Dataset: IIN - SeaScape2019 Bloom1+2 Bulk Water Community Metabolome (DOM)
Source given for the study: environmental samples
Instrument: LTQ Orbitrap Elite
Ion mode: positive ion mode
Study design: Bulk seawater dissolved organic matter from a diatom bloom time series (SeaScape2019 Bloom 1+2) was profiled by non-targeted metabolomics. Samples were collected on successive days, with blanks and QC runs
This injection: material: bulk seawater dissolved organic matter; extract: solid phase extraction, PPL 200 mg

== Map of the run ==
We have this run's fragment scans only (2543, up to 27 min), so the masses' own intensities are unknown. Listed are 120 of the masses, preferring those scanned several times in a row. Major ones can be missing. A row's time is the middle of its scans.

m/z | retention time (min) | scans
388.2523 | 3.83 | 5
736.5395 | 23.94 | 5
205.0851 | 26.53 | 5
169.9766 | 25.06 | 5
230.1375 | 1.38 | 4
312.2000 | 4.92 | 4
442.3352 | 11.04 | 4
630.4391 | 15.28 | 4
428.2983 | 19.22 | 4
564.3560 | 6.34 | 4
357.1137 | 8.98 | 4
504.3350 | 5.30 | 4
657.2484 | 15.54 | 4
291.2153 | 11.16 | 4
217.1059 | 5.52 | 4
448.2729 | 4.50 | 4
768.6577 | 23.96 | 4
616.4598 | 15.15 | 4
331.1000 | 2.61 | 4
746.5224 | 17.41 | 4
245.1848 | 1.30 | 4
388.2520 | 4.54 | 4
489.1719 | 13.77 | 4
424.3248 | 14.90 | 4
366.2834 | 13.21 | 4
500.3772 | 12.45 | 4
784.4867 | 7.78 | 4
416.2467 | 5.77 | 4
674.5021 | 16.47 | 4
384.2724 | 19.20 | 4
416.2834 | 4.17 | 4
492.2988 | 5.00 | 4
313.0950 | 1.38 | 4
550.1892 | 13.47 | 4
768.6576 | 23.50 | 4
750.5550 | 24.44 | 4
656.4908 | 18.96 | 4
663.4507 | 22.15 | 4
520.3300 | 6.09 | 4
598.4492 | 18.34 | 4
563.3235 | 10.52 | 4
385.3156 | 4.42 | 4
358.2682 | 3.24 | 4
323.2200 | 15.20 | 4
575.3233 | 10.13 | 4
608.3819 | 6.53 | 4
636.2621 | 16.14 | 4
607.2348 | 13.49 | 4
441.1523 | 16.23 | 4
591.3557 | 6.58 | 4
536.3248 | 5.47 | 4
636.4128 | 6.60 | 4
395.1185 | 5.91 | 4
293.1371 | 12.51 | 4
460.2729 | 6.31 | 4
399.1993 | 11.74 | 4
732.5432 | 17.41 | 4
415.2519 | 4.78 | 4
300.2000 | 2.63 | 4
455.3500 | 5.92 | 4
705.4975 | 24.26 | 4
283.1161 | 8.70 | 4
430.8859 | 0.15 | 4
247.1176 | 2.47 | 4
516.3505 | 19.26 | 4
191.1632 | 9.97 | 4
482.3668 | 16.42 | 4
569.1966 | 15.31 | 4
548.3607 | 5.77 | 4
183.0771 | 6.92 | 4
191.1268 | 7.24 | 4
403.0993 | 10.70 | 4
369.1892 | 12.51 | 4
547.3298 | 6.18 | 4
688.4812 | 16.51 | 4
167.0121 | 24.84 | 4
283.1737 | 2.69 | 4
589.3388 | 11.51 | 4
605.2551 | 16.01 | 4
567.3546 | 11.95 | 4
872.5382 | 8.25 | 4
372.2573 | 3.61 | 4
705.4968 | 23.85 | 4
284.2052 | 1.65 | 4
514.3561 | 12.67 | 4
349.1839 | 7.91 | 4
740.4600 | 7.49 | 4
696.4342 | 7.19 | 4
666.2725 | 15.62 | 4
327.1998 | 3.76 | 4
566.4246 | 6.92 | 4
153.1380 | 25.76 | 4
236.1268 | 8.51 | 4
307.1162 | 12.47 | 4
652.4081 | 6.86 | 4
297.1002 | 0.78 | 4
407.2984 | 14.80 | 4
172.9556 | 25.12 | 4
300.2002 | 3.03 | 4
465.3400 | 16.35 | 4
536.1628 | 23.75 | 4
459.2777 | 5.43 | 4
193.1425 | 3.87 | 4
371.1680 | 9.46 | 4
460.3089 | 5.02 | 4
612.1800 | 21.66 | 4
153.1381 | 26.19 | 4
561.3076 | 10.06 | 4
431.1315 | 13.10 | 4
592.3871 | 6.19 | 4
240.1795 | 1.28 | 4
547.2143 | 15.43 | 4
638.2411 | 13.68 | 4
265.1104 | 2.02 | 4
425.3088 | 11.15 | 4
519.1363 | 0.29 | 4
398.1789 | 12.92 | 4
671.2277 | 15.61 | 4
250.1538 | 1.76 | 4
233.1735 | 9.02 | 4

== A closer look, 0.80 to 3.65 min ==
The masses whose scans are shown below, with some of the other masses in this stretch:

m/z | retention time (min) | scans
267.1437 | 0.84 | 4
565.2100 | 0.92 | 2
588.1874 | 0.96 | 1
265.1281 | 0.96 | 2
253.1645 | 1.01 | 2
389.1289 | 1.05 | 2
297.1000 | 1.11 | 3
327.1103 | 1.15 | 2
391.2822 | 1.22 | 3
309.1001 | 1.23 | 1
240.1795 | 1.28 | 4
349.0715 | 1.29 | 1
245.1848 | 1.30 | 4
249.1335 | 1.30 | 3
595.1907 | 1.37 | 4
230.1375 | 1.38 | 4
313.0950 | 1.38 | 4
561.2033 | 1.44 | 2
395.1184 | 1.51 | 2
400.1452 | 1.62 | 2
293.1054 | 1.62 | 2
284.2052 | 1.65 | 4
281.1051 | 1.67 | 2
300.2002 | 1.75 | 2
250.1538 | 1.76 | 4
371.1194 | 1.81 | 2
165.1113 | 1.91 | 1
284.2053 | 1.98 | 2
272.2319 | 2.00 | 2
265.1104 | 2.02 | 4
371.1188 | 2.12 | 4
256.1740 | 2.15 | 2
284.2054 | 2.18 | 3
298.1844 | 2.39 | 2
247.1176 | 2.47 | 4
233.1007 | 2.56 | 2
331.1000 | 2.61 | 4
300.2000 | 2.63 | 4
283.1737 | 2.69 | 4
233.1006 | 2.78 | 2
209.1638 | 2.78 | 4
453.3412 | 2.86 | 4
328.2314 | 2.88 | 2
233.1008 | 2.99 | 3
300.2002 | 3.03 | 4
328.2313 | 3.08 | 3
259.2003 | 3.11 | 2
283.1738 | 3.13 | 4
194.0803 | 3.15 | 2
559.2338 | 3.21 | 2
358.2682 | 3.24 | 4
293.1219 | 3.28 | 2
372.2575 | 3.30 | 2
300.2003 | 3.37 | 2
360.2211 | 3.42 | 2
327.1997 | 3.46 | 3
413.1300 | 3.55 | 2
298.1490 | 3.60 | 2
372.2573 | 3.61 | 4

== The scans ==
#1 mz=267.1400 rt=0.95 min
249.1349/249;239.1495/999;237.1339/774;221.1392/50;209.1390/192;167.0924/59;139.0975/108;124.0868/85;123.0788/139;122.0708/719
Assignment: Small ions: 139.0975 C6H11N4+, 124.0868 C6H10N3+, 122.0708 C6H8N3+. Formula: undetermined. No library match.

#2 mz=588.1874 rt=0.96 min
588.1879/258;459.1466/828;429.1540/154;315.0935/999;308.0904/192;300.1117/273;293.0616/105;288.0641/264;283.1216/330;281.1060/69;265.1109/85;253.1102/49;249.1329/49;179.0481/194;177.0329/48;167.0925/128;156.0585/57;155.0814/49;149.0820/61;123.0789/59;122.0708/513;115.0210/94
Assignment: Ion C22H34N7O8S2+, likely [M+H]+ of C22H33N7O8S2; structure open.
Peaks: 588.1879: C22H34N7O8S2+ precursor; 459.1466: C17H27N6O5S2+; 429.1540: C16H25N6O6S+; 265.1109: C12H17N4OS+; 167.0925: C7H11N4O+; 156.0585: C6H10N3S+; 155.0814: C7H11N2O2+; 149.0820: C7H9N4+; 122.0708: C6H8N3+; 115.0210: C5H7OS+
Possible structures for C22H33N7O8S2 [M+H]+ (probability): 0.15 CC(=C(CCO)SSCC(NC(=O)CCC(N)C(=O)O)C(=O)NCC(=O)O)N(C=O)Cc1cnc(C)nc1N (in silico); 0.85 other

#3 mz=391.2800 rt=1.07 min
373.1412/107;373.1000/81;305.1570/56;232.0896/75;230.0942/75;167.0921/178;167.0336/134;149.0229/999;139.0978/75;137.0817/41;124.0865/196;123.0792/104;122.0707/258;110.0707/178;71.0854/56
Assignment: Small ions: 167.0921 C7H11N4O+, 139.0978 C6H11N4+, 124.0865 C6H10N3+, 122.0707 C6H8N3+, 110.0707 C5H8N3+, 71.0854 C5H11+. Formula: undetermined. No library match.

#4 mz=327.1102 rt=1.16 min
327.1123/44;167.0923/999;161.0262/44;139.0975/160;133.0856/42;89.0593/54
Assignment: Ion formula probably C13H19N4O4S+. Another ion of the same compound would help confirm this.
Peaks: 327.1123: C13H19N4O4S+ precursor; 167.0923: C7H11N4O+; 161.0262: C6H9O3S+; 139.0975: C6H11N4+; 133.0856: C6H13O3+; 89.0593: C4H9O2+

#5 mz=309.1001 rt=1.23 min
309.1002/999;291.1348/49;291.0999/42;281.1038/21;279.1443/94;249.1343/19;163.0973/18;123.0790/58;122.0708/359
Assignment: Tentatively cycotiamine, CC(=C1CCOC(=O)S1)N(C=O)Cc1cnc(C)nc1N (C13H16N4O3S, [M+H]+).
Peaks: 309.1002: C13H17N4O3S+ precursor; 249.1343: C12H17N4O2+ (loss of COS); 163.0973: C8H11N4+; 123.0790: C6H9N3+•; 122.0708: C6H8N3+
Possible structures for C13H16N4O3S [M+H]+ (probability): 0.52 cycotiamine, CC(=C1CCOC(=O)S1)N(C=O)Cc1cnc(C)nc1N; 0.48 other

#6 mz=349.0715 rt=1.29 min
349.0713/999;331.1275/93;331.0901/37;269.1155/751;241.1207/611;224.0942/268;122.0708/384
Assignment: Losses from the precursor: SO3 to 269.1155. Small ions: 122.0708 C6H8N3+. Formula: undetermined. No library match.

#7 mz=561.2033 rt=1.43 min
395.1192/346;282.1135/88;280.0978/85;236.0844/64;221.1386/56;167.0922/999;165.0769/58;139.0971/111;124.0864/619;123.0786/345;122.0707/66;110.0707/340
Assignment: Small ions: 167.0922 C7H11N4O+, 139.0971 C6H11N4+, 124.0864 C6H10N3+, 122.0707 C6H8N3+, 110.0707 C5H8N3+. Formula: undetermined. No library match.

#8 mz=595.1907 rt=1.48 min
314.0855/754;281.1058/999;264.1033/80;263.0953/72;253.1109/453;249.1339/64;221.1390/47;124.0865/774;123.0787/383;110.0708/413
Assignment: Small ions: 124.0865 C6H10N3+, 110.0708 C5H8N3+. Formula: undetermined. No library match.

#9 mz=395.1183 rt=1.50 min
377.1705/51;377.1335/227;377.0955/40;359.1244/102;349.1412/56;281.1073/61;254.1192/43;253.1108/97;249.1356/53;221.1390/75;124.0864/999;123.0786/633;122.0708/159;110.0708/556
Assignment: Small ions: 124.0864 C6H10N3+, 122.0708 C6H8N3+, 110.0708 C5H8N3+. Tentative formulas, best first: C16H19N4O8+, score 0.12. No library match.

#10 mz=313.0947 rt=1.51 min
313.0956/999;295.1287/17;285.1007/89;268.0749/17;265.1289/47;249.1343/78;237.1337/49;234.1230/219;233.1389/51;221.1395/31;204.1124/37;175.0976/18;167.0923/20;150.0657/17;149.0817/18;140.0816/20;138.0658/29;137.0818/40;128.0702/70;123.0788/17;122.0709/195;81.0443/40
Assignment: Losses from the precursor: CO to 285.1007, SO3 to 233.1389. Tentative formulas, best first: C12H17N4O4S+, score 0.52. If right, neutral C12H16N4O4S, [M+H]+. If C12H17N4O4S+: assigned product ions: 285.1007 C11H17N4O3S+, 268.0749 C11H14N3O3S+, 265.1289 C12H17N4O3+, 249.1343 C12H17N4O2+, 237.1337 C11H17N4O2+, 234.1230 C12H16N3O2+, 233.1389 C12H17N4O+, 221.1395 C11H17N4O+, 204.1124 C11H14N3O+, 175.0976 C9H11N4+, 167.0923 C7H11N4O+, 150.0657 C7H8N3O+, 149.0817 C7H9N4+, 140.0816 C6H10N3O+, 138.0658 C6H8N3O+, 137.0818 C6H9N4+, 128.0702 C6H10NO2+, 122.0709 C6H8N3+, 81.0443 C4H5N2+. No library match.

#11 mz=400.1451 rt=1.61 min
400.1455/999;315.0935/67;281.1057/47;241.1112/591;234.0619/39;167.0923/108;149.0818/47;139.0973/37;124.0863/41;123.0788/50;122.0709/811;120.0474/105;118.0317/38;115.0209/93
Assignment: Small ions: 167.0923 C7H11N4O+, 149.0818 C7H9N4+, 124.0863 C6H10N3+, 122.0709 C6H8N3+. Formula: undetermined. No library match.

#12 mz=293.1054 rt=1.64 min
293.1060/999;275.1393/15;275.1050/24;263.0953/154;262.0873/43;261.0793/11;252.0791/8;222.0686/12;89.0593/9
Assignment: Losses from the precursor: CH2O to 263.0953. Tentative formulas, best first: C13H17N4O2S+, score 0.88. If right, neutral C13H16N4O2S, [M+H]+. If C13H17N4O2S+: peaks explained: 263.0953 C12H15N4OS+, 261.0793 C12H13N4OS+, 252.0791 C11H14N3O2S+, 222.0686 C10H12N3OS+. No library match.

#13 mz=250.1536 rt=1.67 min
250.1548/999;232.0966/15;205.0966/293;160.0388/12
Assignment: Ion formula probably C13H20N3O2+.
Peaks: 250.1548: C13H20N3O2+ precursor; 205.0966: C11H13N2O2+ (loss of C2H7N)

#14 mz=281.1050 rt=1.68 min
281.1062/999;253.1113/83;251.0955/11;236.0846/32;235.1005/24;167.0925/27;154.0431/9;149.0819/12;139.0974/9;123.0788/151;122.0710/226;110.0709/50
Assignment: Losses from the precursor: CO to 253.1113, CH3NO to 236.0846, CH2O2 to 235.1005. Tentative formulas, best first: C12H17N4O2S+, score 0.76. If right, neutral C12H16N4O2S, [M+H]+. If C12H17N4O2S+: peaks explained: 253.1113 C11H17N4OS+, 251.0955 C11H15N4OS+, 236.0846 C11H14N3OS+, 235.1005 C11H15N4S+, 167.0925 C7H11N4O+, 154.0431 C6H8N3S+, 149.0819 C7H9N4+, 139.0974 C6H11N4+, 122.0710 C6H8N3+, 110.0709 C5H8N3+. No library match.

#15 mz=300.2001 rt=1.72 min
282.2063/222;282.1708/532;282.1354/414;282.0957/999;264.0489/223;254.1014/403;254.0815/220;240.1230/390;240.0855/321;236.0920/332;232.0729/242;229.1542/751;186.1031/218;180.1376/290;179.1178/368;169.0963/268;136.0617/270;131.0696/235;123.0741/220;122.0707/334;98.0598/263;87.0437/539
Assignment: Small ions: 98.0598 C5H8NO+, 87.0437 C4H7O2+. Formula: undetermined. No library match.

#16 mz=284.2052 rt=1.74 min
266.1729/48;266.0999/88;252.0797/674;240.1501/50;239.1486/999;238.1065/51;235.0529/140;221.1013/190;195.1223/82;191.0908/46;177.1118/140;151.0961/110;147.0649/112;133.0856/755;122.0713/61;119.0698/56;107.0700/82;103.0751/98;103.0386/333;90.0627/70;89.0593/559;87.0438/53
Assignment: Ion C12H30NO6+, likely [M+NH4]+ of C12H26O6; structure open.
Peaks: 239.1486: C10H23O6+ (loss of C2H7N); 195.1223: C8H19O5+ (loss of C4H11NO); 151.0961: C6H15O4+; 147.0649: C6H11O4+; 133.0856: C6H13O3+; 119.0698: C5H11O3+; 107.0700: C4H11O3+; 103.0751: C5H11O2+; 103.0386: C4H7O3+; 89.0593: C4H9O2+; 87.0438: C4H7O2+

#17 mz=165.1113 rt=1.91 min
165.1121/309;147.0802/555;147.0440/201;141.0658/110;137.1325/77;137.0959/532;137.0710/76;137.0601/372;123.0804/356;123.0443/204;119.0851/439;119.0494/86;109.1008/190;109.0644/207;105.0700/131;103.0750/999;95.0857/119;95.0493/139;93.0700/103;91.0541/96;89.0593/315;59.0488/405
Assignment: Tentatively Triethylene glycol monomethyl ether, COCCOCCOCCO (C7H16O4, [M+H]+).

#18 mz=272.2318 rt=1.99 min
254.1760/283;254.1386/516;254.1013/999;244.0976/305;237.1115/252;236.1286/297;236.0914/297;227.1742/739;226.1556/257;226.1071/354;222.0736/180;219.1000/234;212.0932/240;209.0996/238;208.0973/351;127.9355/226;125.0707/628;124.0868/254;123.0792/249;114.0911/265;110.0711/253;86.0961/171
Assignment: Losses from the precursor: C2H7N to 227.1742. Small ions: 114.0911 C6H12NO+, 86.0961 C5H12N+. Formula: undetermined. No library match.

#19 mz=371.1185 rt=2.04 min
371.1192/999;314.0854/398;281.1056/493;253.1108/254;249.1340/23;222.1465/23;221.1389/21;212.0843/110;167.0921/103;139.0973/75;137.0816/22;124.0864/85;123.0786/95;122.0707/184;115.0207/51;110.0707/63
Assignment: Small ions: 167.0921 C7H11N4O+, 139.0973 C6H11N4+, 124.0864 C6H10N3+, 122.0707 C6H8N3+, 110.0707 C5H8N3+. Tentative formulas, best first: C15H23N4O3S2+, score 0.15. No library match.

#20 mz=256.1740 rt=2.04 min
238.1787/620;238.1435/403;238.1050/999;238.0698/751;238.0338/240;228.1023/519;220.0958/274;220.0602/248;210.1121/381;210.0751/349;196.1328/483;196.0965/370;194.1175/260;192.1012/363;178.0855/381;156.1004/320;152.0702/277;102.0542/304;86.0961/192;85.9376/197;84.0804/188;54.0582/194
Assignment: Ion formula probably C10H26NO6+. Another ion of the same compound would help confirm this.

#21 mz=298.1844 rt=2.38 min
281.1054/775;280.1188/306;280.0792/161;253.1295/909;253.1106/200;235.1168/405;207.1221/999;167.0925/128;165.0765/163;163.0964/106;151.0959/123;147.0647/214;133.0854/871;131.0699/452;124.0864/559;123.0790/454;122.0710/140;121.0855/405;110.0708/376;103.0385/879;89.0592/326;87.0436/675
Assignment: Ion C12H28NO7+, likely [M+NH4]+ of C12H24O7; structure open.
Peaks: 235.1168: C10H19O6+; 207.1221: C9H19O5+ (loss of C3H9NO2); 163.0964: C7H15O4+; 151.0959: C6H15O4+; 147.0647: C6H11O4+; 133.0854: C6H13O3+; 131.0699: C6H11O3+; 121.0855: C5H13O3+; 103.0385: C4H7O3+; 89.0592: C4H9O2+; 87.0436: C4H7O2+
Possible structures for C12H24O7 [M+NH4]+ (probability): 0.26 CCOC(=O)COCCOCCOCCOCCO; 0.74 other

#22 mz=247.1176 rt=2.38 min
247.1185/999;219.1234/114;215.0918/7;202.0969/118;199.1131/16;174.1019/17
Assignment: Ion C12H15N4O2+, likely [M+H]+ of C12H14N4O2; structure open.
Peaks: 247.1185: C12H15N4O2+ precursor; 219.1234: C11H15N4O+ (loss of CO); 215.0918: C11H11N4O+ (loss of CH4O); 202.0969: C11H12N3O+ (loss of CH3NO); 174.1019: C10H12N3+ (loss of C2H3NO2)

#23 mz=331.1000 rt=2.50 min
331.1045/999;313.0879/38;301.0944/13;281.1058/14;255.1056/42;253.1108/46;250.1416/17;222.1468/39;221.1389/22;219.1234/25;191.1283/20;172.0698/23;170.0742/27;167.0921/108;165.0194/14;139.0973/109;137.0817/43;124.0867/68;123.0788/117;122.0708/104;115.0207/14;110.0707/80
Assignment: Small ions: 167.0921 C7H11N4O+, 139.0973 C6H11N4+, 137.0817 C6H9N4+, 124.0867 C6H10N3+, 122.0708 C6H8N3+, 110.0707 C5H8N3+. Tentative formulas, best first: C8H20N4O8P+, score 0.14. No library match.

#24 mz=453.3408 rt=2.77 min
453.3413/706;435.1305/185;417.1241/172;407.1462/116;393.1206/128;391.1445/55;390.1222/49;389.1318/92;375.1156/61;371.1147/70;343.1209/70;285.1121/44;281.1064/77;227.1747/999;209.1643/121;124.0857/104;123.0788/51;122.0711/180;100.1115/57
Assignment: Ion formula probably C24H45N4O4+.
Peaks: 453.3413: C24H45N4O4+ precursor; 227.1747: C12H23N2O2+; 209.1643: C12H21N2O+; 124.0857: C6H10N3+; 122.0711: C6H8N3+; 100.1115: C6H14N+

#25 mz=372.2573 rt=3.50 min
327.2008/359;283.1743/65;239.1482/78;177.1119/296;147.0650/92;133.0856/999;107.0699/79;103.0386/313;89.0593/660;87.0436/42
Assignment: Ion C16H38NO8+, likely [M+NH4]+ of C16H34O8; structure open.
Peaks: 327.2008: C14H31O8+ (loss of C2H7N); 283.1743: C12H27O7+ (loss of C4H11NO); 239.1482: C10H23O6+; 177.1119: C8H17O4+; 147.0650: C6H11O4+; 133.0856: C6H13O3+; 107.0699: C4H11O3+; 103.0386: C4H7O3+; 89.0593: C4H9O2+; 87.0436: C4H7O2+

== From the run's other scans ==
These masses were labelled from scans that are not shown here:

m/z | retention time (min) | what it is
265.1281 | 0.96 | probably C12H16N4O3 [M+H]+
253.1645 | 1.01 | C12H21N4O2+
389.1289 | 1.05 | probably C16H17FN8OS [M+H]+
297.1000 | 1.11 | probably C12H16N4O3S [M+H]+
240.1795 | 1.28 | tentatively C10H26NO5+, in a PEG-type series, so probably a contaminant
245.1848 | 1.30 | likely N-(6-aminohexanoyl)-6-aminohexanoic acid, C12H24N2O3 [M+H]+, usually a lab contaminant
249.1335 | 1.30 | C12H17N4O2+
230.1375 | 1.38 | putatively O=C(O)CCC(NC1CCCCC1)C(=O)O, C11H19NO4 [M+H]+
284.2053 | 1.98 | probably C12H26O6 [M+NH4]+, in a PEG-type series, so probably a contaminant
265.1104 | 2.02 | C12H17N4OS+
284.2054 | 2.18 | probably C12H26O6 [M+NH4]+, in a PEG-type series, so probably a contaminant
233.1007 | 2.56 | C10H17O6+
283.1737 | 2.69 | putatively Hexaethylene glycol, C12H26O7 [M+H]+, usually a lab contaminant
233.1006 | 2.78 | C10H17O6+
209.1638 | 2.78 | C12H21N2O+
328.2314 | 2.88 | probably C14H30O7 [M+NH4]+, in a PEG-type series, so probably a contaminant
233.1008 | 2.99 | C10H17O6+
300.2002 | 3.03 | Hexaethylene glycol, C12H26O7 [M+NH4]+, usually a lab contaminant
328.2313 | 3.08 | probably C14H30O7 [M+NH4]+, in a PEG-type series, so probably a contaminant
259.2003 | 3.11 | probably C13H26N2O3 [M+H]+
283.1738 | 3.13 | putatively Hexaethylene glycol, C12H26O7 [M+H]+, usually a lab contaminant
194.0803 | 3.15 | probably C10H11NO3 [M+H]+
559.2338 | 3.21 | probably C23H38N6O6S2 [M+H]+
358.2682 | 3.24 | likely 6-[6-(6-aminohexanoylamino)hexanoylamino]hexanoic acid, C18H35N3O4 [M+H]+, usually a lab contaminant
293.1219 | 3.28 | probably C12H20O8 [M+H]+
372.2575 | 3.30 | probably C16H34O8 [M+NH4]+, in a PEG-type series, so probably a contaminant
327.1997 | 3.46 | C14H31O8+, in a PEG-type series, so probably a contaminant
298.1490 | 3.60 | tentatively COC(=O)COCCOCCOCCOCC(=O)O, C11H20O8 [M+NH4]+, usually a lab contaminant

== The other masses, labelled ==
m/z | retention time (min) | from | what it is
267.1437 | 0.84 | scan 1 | unknown
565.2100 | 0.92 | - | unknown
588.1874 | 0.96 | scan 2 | probably C22H33N7O8S2 [M+H]+
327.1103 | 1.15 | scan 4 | tentatively C13H19N4O4S+
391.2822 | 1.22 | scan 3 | unknown
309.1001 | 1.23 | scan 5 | tentatively cycotiamine, C13H16N4O3S [M+H]+
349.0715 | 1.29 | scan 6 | unknown
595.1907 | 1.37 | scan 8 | unknown
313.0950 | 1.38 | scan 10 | unknown
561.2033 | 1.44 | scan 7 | unknown
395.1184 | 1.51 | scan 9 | unknown
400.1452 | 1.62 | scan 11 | unknown
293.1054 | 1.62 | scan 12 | unknown
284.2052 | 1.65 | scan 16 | probably C12H26O6 [M+NH4]+, in a PEG-type series, so probably a contaminant
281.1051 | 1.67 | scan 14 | unknown
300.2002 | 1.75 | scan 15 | unknown
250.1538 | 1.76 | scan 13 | tentatively C13H20N3O2+
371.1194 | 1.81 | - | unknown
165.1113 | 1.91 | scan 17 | tentatively Triethylene glycol monomethyl ether, C7H16O4 [M+H]+, usually a lab contaminant
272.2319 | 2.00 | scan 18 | unknown
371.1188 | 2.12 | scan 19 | unknown
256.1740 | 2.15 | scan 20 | tentatively C10H26NO6+
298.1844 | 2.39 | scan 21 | probably C12H24O7 [M+NH4]+
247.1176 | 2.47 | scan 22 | probably C12H14N4O2 [M+H]+
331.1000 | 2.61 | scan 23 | unknown
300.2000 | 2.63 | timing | probably [M+NH4]+ of the molecule that gives 283.1737 (putatively Hexaethylene glycol), usually a lab contaminant
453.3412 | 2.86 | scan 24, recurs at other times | tentatively C24H45N4O4+ (perhaps background, or a peak's tail)
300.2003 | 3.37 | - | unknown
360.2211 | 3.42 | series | probably an ethoxylated polymer, one of a series 44.026 Da apart in neutral mass
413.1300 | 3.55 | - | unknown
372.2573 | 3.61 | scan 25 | probably C16H34O8 [M+NH4]+, in a PEG-type series, so probably a contaminant

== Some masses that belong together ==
- At 2.69 min, 2 masses probably come from one molecule, putatively Hexaethylene glycol (C12H26O7), usually a lab contaminant: 283.1737 [M+H]+ and 300.2000 [M+NH4]+.